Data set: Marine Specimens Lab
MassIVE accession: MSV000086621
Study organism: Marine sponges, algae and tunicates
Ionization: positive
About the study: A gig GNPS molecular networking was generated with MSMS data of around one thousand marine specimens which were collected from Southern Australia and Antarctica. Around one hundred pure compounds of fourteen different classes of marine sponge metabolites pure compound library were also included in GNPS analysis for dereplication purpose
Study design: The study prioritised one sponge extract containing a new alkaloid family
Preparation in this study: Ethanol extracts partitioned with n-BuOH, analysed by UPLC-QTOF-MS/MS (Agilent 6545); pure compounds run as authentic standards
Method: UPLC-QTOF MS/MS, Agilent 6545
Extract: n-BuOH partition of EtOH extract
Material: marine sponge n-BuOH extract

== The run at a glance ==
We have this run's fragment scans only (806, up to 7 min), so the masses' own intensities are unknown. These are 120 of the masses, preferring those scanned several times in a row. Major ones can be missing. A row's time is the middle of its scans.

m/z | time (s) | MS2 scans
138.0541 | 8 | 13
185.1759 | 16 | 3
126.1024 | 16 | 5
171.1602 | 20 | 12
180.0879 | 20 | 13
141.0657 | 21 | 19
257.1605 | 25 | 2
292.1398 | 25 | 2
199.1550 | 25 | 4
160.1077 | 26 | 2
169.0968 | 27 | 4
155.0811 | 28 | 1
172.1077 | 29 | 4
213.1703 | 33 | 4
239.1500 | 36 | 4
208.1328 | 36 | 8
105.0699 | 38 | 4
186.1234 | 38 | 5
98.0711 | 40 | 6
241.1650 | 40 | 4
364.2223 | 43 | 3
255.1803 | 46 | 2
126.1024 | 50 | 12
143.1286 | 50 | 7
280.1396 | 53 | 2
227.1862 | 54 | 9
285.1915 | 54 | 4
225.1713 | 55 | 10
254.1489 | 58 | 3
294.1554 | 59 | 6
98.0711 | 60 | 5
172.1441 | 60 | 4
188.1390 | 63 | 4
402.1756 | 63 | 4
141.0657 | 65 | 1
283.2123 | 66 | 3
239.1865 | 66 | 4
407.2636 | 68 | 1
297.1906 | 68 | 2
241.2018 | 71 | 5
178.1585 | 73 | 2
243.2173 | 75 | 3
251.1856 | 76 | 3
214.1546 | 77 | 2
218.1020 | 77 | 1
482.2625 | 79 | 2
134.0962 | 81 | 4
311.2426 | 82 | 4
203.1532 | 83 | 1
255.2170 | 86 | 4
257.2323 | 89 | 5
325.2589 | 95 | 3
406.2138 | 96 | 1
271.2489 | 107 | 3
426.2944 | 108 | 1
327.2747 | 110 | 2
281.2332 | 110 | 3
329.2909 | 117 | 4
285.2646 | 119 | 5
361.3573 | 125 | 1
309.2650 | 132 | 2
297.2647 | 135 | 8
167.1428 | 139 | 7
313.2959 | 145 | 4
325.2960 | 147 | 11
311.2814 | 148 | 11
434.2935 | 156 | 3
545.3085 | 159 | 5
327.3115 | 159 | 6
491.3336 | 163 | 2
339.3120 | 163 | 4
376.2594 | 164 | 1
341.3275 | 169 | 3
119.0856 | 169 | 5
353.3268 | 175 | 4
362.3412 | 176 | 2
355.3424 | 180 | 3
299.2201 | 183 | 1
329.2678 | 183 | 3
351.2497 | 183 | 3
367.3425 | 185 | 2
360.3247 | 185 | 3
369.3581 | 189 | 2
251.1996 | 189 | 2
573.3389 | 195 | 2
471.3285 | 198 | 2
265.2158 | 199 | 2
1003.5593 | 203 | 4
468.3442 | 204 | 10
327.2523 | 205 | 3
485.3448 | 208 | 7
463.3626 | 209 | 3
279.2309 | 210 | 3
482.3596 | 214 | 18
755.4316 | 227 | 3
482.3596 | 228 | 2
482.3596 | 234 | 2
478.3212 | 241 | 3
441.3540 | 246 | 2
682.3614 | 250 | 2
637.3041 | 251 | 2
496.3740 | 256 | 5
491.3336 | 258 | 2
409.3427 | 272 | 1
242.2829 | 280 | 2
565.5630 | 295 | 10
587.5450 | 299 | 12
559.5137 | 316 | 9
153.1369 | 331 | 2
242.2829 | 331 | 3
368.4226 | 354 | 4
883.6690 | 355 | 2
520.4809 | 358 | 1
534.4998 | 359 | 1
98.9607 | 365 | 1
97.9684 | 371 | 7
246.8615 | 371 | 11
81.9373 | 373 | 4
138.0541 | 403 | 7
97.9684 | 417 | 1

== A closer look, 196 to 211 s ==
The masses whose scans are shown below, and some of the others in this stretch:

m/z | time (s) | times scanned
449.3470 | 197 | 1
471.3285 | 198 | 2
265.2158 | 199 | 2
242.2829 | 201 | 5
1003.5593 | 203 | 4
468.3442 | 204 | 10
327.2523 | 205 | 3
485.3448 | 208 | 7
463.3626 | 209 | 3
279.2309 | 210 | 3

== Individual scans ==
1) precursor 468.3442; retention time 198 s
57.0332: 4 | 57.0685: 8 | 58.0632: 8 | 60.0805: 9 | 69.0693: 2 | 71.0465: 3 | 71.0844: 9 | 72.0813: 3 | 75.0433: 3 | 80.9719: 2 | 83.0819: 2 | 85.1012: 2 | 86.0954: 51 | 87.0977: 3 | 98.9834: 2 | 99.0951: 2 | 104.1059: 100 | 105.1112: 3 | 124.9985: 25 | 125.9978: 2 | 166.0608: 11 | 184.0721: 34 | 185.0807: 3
Likely the lipid LPC O-15:0 (C23H50NO6P, [M+H]+).
Peaks:
- m/z 184.0721 C5H15NO4P+
- m/z 124.9985 C2H6O4P+
- m/z 104.1059 C5H14NO+
- m/z 86.0954 C5H12N+
- m/z 71.0844 C5H11+
- m/z 60.0805 C3H10N+
- m/z 57.0685 C4H9+

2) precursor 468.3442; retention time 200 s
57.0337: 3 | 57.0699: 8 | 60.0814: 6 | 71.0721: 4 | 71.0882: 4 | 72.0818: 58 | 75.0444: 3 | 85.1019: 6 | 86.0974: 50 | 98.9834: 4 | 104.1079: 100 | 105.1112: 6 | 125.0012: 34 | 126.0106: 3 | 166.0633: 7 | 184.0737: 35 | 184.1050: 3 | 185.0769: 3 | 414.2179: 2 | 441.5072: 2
Likely the lipid LPC O-15:0 (C23H50NO6P, [M+H]+).
Peaks:
- m/z 184.0737 C5H15NO4P+
- m/z 166.0633 C5H13NO3P+
- m/z 125.0012 C2H6O4P+
- m/z 104.1079 C5H14NO+
- m/z 98.9834 H4O4P+
- m/z 86.0974 C5H12N+
- m/z 85.1019 C6H13+
- m/z 72.0818 C4H10N+
- m/z 60.0814 C3H10N+
- m/z 57.0699 C4H9+

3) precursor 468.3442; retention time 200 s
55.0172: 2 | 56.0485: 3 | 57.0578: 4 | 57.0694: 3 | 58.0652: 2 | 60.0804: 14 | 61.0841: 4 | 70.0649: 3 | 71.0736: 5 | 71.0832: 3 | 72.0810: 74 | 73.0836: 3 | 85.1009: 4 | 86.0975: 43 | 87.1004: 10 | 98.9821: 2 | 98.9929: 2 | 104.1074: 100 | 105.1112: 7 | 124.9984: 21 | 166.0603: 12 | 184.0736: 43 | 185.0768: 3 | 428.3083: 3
Likely the lipid LPC O-15:0 (C23H50NO6P, [M+H]+).
Peaks:
- m/z 184.0736 C5H15NO4P+
- m/z 124.9984 C2H6O4P+
- m/z 104.1074 C5H14NO+
- m/z 86.0975 C5H12N+
- m/z 72.0810 C4H10N+
- m/z 60.0804 C3H10N+

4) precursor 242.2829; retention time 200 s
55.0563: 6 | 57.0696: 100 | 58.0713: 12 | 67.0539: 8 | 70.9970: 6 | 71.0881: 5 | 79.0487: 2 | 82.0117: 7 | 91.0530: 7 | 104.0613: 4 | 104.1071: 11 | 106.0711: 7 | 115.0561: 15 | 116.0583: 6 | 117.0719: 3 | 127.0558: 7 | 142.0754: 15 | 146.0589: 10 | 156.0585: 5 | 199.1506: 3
Composition C16H36N+; not identified further. Likely class: Organonitrogen compounds.
Peaks:
- m/z 57.0696 C4H9+

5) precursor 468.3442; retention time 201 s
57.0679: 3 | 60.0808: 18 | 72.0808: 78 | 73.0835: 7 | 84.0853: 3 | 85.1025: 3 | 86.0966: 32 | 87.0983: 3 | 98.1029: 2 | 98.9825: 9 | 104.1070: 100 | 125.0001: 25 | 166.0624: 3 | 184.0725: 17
Likely the lipid LPC O-15:0 (C23H50NO6P, [M+H]+).
Peaks:
- m/z 184.0725 C5H15NO4P+
- m/z 125.0001 C2H6O4P+
- m/z 104.1070 C5H14NO+
- m/z 86.0966 C5H12N+
- m/z 72.0808 C4H10N+
- m/z 60.0808 C3H10N+

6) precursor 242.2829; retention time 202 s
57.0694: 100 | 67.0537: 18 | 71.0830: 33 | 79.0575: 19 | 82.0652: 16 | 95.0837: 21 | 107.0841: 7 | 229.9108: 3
Composition C16H36N+; not identified further.

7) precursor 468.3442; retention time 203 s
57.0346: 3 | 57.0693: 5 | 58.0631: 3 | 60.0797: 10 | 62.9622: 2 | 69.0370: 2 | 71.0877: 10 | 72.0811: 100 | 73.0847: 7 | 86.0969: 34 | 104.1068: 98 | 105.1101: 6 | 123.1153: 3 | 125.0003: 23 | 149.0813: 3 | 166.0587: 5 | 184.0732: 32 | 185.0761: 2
Likely the lipid LPC O-15:0 (C23H50NO6P, [M+H]+).
Peaks:
- m/z 184.0732 C5H15NO4P+
- m/z 125.0003 C2H6O4P+
- m/z 104.1068 C5H14NO+
- m/z 86.0969 C5H12N+
- m/z 72.0811 C4H10N+
- m/z 60.0797 C3H10N+
- m/z 57.0693 C4H9+

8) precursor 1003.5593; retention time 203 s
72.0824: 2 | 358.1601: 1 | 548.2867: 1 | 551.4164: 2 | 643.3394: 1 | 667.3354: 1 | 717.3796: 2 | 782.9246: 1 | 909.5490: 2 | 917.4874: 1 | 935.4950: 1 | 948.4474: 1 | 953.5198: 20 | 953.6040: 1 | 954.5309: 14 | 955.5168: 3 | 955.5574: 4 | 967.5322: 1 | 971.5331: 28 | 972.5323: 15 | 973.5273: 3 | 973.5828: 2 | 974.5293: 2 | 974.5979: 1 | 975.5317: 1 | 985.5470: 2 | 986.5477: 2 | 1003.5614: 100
Neutral losses: CH4O to 971.5331, CH4S to 955.5574.

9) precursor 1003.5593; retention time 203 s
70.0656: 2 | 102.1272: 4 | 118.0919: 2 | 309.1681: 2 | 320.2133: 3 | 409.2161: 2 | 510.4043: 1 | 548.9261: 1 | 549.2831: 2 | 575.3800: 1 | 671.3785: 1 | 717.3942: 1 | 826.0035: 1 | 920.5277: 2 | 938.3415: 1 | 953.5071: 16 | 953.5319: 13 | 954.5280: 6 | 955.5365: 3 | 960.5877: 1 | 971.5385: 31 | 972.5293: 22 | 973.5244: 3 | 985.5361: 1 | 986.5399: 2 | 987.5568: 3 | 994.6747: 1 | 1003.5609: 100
Neutral losses: CH4O to 971.5385. Small ions: 102.1272 C6H16N+, 70.0656 C4H8N+.

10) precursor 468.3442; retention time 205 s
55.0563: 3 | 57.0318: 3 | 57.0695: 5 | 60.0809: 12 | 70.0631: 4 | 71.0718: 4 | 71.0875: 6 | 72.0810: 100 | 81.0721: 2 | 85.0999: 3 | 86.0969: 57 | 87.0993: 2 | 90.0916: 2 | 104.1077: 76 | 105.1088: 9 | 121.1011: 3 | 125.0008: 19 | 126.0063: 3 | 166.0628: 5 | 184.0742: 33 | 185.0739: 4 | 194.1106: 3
Likely the lipid LPC O-15:0 (C23H50NO6P, [M+H]+).
Peaks:
- m/z 166.0628 C5H13NO3P+
- m/z 125.0008 C2H6O4P+
- m/z 104.1077 C5H14NO+
- m/z 86.0969 C5H12N+
- m/z 72.0810 C4H10N+
- m/z 60.0809 C3H10N+
- m/z 57.0695 C4H9+

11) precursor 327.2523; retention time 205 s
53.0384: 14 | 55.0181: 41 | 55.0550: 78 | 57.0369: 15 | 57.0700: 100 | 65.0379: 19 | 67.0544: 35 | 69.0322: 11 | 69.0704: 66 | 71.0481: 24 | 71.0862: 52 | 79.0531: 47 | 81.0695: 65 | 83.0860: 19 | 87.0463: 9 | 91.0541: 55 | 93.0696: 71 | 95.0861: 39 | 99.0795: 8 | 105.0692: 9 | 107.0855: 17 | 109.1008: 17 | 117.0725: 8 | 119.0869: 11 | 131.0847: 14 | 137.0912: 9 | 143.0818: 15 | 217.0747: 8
C19H35O4+; most likely C19H34O4 as [M+H]+. No structure assigned.
Peaks:
- m/z 131.0847 C10H11+
- m/z 109.1008 C8H13+
- m/z 107.0855 C8H11+
- m/z 105.0692 C8H9+
- m/z 99.0795 C6H11O+
- m/z 95.0861 C7H11+
- m/z 93.0696 C7H9+
- m/z 91.0541 C7H7+
- m/z 83.0860 C6H11+
- m/z 81.0695 C6H9+
- m/z 79.0531 C6H7+
- m/z 71.0862 C5H11+
- m/z 71.0481 C4H7O+
- m/z 69.0704 C5H9+
- m/z 69.0322 C4H5O+
- m/z 67.0544 C5H7+
- m/z 65.0379 C5H5+
- m/z 57.0700 C4H9+
- m/z 55.0550 C4H7+
- m/z 55.0181 C3H3O+
- m/z 53.0384 C4H5+

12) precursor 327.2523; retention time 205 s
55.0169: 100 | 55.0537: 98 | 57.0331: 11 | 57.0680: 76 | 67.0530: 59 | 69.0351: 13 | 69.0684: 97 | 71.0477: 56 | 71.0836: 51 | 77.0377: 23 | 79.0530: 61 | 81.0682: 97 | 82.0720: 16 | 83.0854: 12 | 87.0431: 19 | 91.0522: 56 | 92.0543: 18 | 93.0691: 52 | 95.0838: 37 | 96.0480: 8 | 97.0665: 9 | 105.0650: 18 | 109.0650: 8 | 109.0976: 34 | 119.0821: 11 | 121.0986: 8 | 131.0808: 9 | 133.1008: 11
Composition C19H35O4+; not identified further.
Peaks:
- m/z 133.1008 C10H13+
- m/z 109.0650 C7H9O+
- m/z 93.0691 C7H9+
- m/z 87.0431 C4H7O2+
- m/z 83.0854 C6H11+
- m/z 79.0530 C6H7+
- m/z 77.0377 C6H5+
- m/z 71.0477 C4H7O+
- m/z 69.0684 C5H9+
- m/z 67.0530 C5H7+
- m/z 57.0331 C3H5O+
- m/z 55.0537 C4H7+
- m/z 55.0169 C3H3O+

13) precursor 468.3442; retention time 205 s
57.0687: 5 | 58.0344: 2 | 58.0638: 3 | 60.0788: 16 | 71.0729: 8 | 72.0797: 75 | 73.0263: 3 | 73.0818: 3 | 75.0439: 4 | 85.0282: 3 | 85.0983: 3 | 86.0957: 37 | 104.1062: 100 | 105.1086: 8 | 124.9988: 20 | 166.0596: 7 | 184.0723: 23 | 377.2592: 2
Likely the lipid LPC O-15:0 (C23H50NO6P, [M+H]+).
Peaks:
- m/z 184.0723 C5H15NO4P+
- m/z 124.9988 C2H6O4P+
- m/z 104.1062 C5H14NO+
- m/z 86.0957 C5H12N+
- m/z 75.0439 C3H7O2+
- m/z 72.0797 C4H10N+
- m/z 57.0687 C4H9+

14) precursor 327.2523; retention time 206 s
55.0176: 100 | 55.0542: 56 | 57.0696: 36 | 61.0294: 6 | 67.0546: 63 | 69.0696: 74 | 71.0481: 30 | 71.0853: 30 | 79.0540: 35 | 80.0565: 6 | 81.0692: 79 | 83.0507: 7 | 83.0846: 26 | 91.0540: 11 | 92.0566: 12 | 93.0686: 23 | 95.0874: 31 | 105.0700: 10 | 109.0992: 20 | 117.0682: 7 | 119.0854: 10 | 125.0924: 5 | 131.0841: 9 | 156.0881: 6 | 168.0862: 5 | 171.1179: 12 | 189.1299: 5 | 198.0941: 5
Composition C19H35O4+; not identified further.
Peaks:
- m/z 171.1179 C13H15+
- m/z 131.0841 C10H11+
- m/z 119.0854 C9H11+
- m/z 105.0700 C8H9+
- m/z 93.0686 C7H9+
- m/z 91.0540 C7H7+
- m/z 83.0846 C6H11+
- m/z 81.0692 C6H9+
- m/z 79.0540 C6H7+
- m/z 71.0853 C5H11+
- m/z 71.0481 C4H7O+
- m/z 69.0696 C5H9+
- m/z 67.0546 C5H7+
- m/z 61.0294 C2H5O2+
- m/z 57.0696 C4H9+
- m/z 55.0542 C4H7+
- m/z 55.0176 C3H3O+

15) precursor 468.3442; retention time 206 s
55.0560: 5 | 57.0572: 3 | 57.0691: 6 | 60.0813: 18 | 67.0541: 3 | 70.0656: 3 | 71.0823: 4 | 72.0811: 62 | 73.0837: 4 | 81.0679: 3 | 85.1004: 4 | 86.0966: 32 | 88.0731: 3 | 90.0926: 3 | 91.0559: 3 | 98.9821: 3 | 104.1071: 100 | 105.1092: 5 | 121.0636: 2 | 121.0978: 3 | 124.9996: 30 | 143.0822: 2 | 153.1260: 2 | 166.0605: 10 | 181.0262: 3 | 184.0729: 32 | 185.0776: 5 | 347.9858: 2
Likely the lipid LPC O-15:0 (C23H50NO6P, [M+H]+).
Peaks:
- m/z 184.0729 C5H15NO4P+
- m/z 124.9996 C2H6O4P+
- m/z 104.1071 C5H14NO+
- m/z 86.0966 C5H12N+
- m/z 72.0811 C4H10N+
- m/z 60.0813 C3H10N+
- m/z 57.0691 C4H9+

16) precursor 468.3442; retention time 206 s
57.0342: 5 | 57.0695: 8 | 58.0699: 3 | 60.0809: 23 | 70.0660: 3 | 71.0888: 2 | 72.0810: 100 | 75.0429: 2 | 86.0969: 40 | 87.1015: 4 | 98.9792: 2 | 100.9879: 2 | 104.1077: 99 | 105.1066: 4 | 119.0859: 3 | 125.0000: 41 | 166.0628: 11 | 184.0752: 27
Likely the lipid LPC O-15:0 (C23H50NO6P, [M+H]+).
Peaks:
- m/z 166.0628 C5H13NO3P+
- m/z 125.0000 C2H6O4P+
- m/z 104.1077 C5H14NO+
- m/z 86.0969 C5H12N+
- m/z 72.0810 C4H10N+
- m/z 60.0809 C3H10N+
- m/z 57.0695 C4H9+
- m/z 57.0342 C3H5O+

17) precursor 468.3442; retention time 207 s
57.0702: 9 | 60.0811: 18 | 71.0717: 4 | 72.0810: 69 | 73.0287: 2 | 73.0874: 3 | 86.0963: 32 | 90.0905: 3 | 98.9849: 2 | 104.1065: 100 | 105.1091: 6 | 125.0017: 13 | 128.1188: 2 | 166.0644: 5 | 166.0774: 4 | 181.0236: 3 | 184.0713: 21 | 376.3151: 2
Likely the lipid LPC O-15:0 (C23H50NO6P, [M+H]+).
Peaks:
- m/z 104.1065 C5H14NO+
- m/z 86.0963 C5H12N+
- m/z 72.0810 C4H10N+
- m/z 60.0811 C3H10N+
- m/z 57.0702 C4H9+

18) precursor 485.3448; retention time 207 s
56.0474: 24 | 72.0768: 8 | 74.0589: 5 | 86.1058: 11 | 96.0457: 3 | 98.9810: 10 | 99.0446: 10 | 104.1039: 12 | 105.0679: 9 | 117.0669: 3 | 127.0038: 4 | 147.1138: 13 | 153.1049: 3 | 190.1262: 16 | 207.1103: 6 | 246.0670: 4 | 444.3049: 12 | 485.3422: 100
Best ion formula, uncertain: C27H49O7+. This ion alone may not settle the call.

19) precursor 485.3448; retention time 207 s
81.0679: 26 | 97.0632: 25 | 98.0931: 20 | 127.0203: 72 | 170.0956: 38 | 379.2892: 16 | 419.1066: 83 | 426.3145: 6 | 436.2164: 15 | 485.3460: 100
Composition C25H50NaO7+; not identified further. This ion alone may not settle the call. Some main peaks are unassigned, so the spectrum may be mixed.

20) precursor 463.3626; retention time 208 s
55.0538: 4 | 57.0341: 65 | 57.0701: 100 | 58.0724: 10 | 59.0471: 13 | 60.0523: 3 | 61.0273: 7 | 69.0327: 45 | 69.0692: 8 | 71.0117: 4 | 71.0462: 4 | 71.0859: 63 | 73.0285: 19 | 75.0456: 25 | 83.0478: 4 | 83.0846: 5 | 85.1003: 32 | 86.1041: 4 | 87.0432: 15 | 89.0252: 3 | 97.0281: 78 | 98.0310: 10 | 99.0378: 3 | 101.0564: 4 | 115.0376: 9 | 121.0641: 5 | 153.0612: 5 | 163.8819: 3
Composition C25H51O7+; not identified further.
Peaks:
- m/z 121.0641 C8H9O+
- m/z 115.0376 C5H7O3+
- m/z 97.0281 C5H5O2+
- m/z 87.0432 C4H7O2+
- m/z 85.1003 C6H13+
- m/z 83.0846 C6H11+
- m/z 73.0285 C3H5O2+
- m/z 71.0859 C5H11+
- m/z 71.0117 C3H3O2+
- m/z 69.0692 C5H9+
- m/z 69.0327 C4H5O+
- m/z 61.0273 C2H5O2+
- m/z 57.0701 C4H9+
- m/z 57.0341 C3H5O+

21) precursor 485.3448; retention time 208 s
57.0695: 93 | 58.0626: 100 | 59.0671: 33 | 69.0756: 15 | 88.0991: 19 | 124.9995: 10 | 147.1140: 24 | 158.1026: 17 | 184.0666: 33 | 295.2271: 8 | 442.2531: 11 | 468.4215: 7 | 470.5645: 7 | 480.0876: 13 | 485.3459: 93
Best ion formula, uncertain: C27H49O7+. This ion alone may not settle the call. Some main peaks are unassigned, so the spectrum may be mixed.

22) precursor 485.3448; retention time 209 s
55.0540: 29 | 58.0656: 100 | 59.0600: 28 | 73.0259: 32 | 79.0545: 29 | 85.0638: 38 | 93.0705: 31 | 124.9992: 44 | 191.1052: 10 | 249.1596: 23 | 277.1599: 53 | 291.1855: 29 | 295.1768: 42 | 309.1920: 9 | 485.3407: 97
Small ions: 93.0705 C7H9+, 79.0545 C6H7+, 59.0600 C2H7N2+, 58.0656 C3H8N+, 55.0540 C4H7+.

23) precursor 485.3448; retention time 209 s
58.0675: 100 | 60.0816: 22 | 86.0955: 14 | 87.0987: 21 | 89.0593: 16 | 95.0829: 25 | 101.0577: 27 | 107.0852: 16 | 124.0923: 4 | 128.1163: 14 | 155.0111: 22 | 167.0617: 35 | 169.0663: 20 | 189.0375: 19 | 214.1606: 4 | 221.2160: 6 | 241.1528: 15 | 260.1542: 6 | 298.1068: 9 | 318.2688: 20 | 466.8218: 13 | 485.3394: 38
Small ions: 89.0593 C4H9O2+, 86.0955 C5H12N+, 60.0816 C3H10N+. Possible markers: 89.0593 (polyethylene glycol unit).

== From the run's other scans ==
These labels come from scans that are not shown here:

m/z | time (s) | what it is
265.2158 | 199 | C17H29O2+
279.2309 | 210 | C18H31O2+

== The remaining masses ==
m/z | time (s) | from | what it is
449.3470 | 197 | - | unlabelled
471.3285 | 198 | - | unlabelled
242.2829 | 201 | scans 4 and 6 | C16H36N+
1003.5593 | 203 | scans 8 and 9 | unlabelled
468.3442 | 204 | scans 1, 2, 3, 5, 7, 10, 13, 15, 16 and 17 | likely LPC O-15:0, C23H50NO6P [M+H]+
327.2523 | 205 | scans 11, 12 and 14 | probably C19H34O4 [M+H]+
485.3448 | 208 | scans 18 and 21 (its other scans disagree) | tentatively C27H49O7+
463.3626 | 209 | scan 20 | C25H51O7+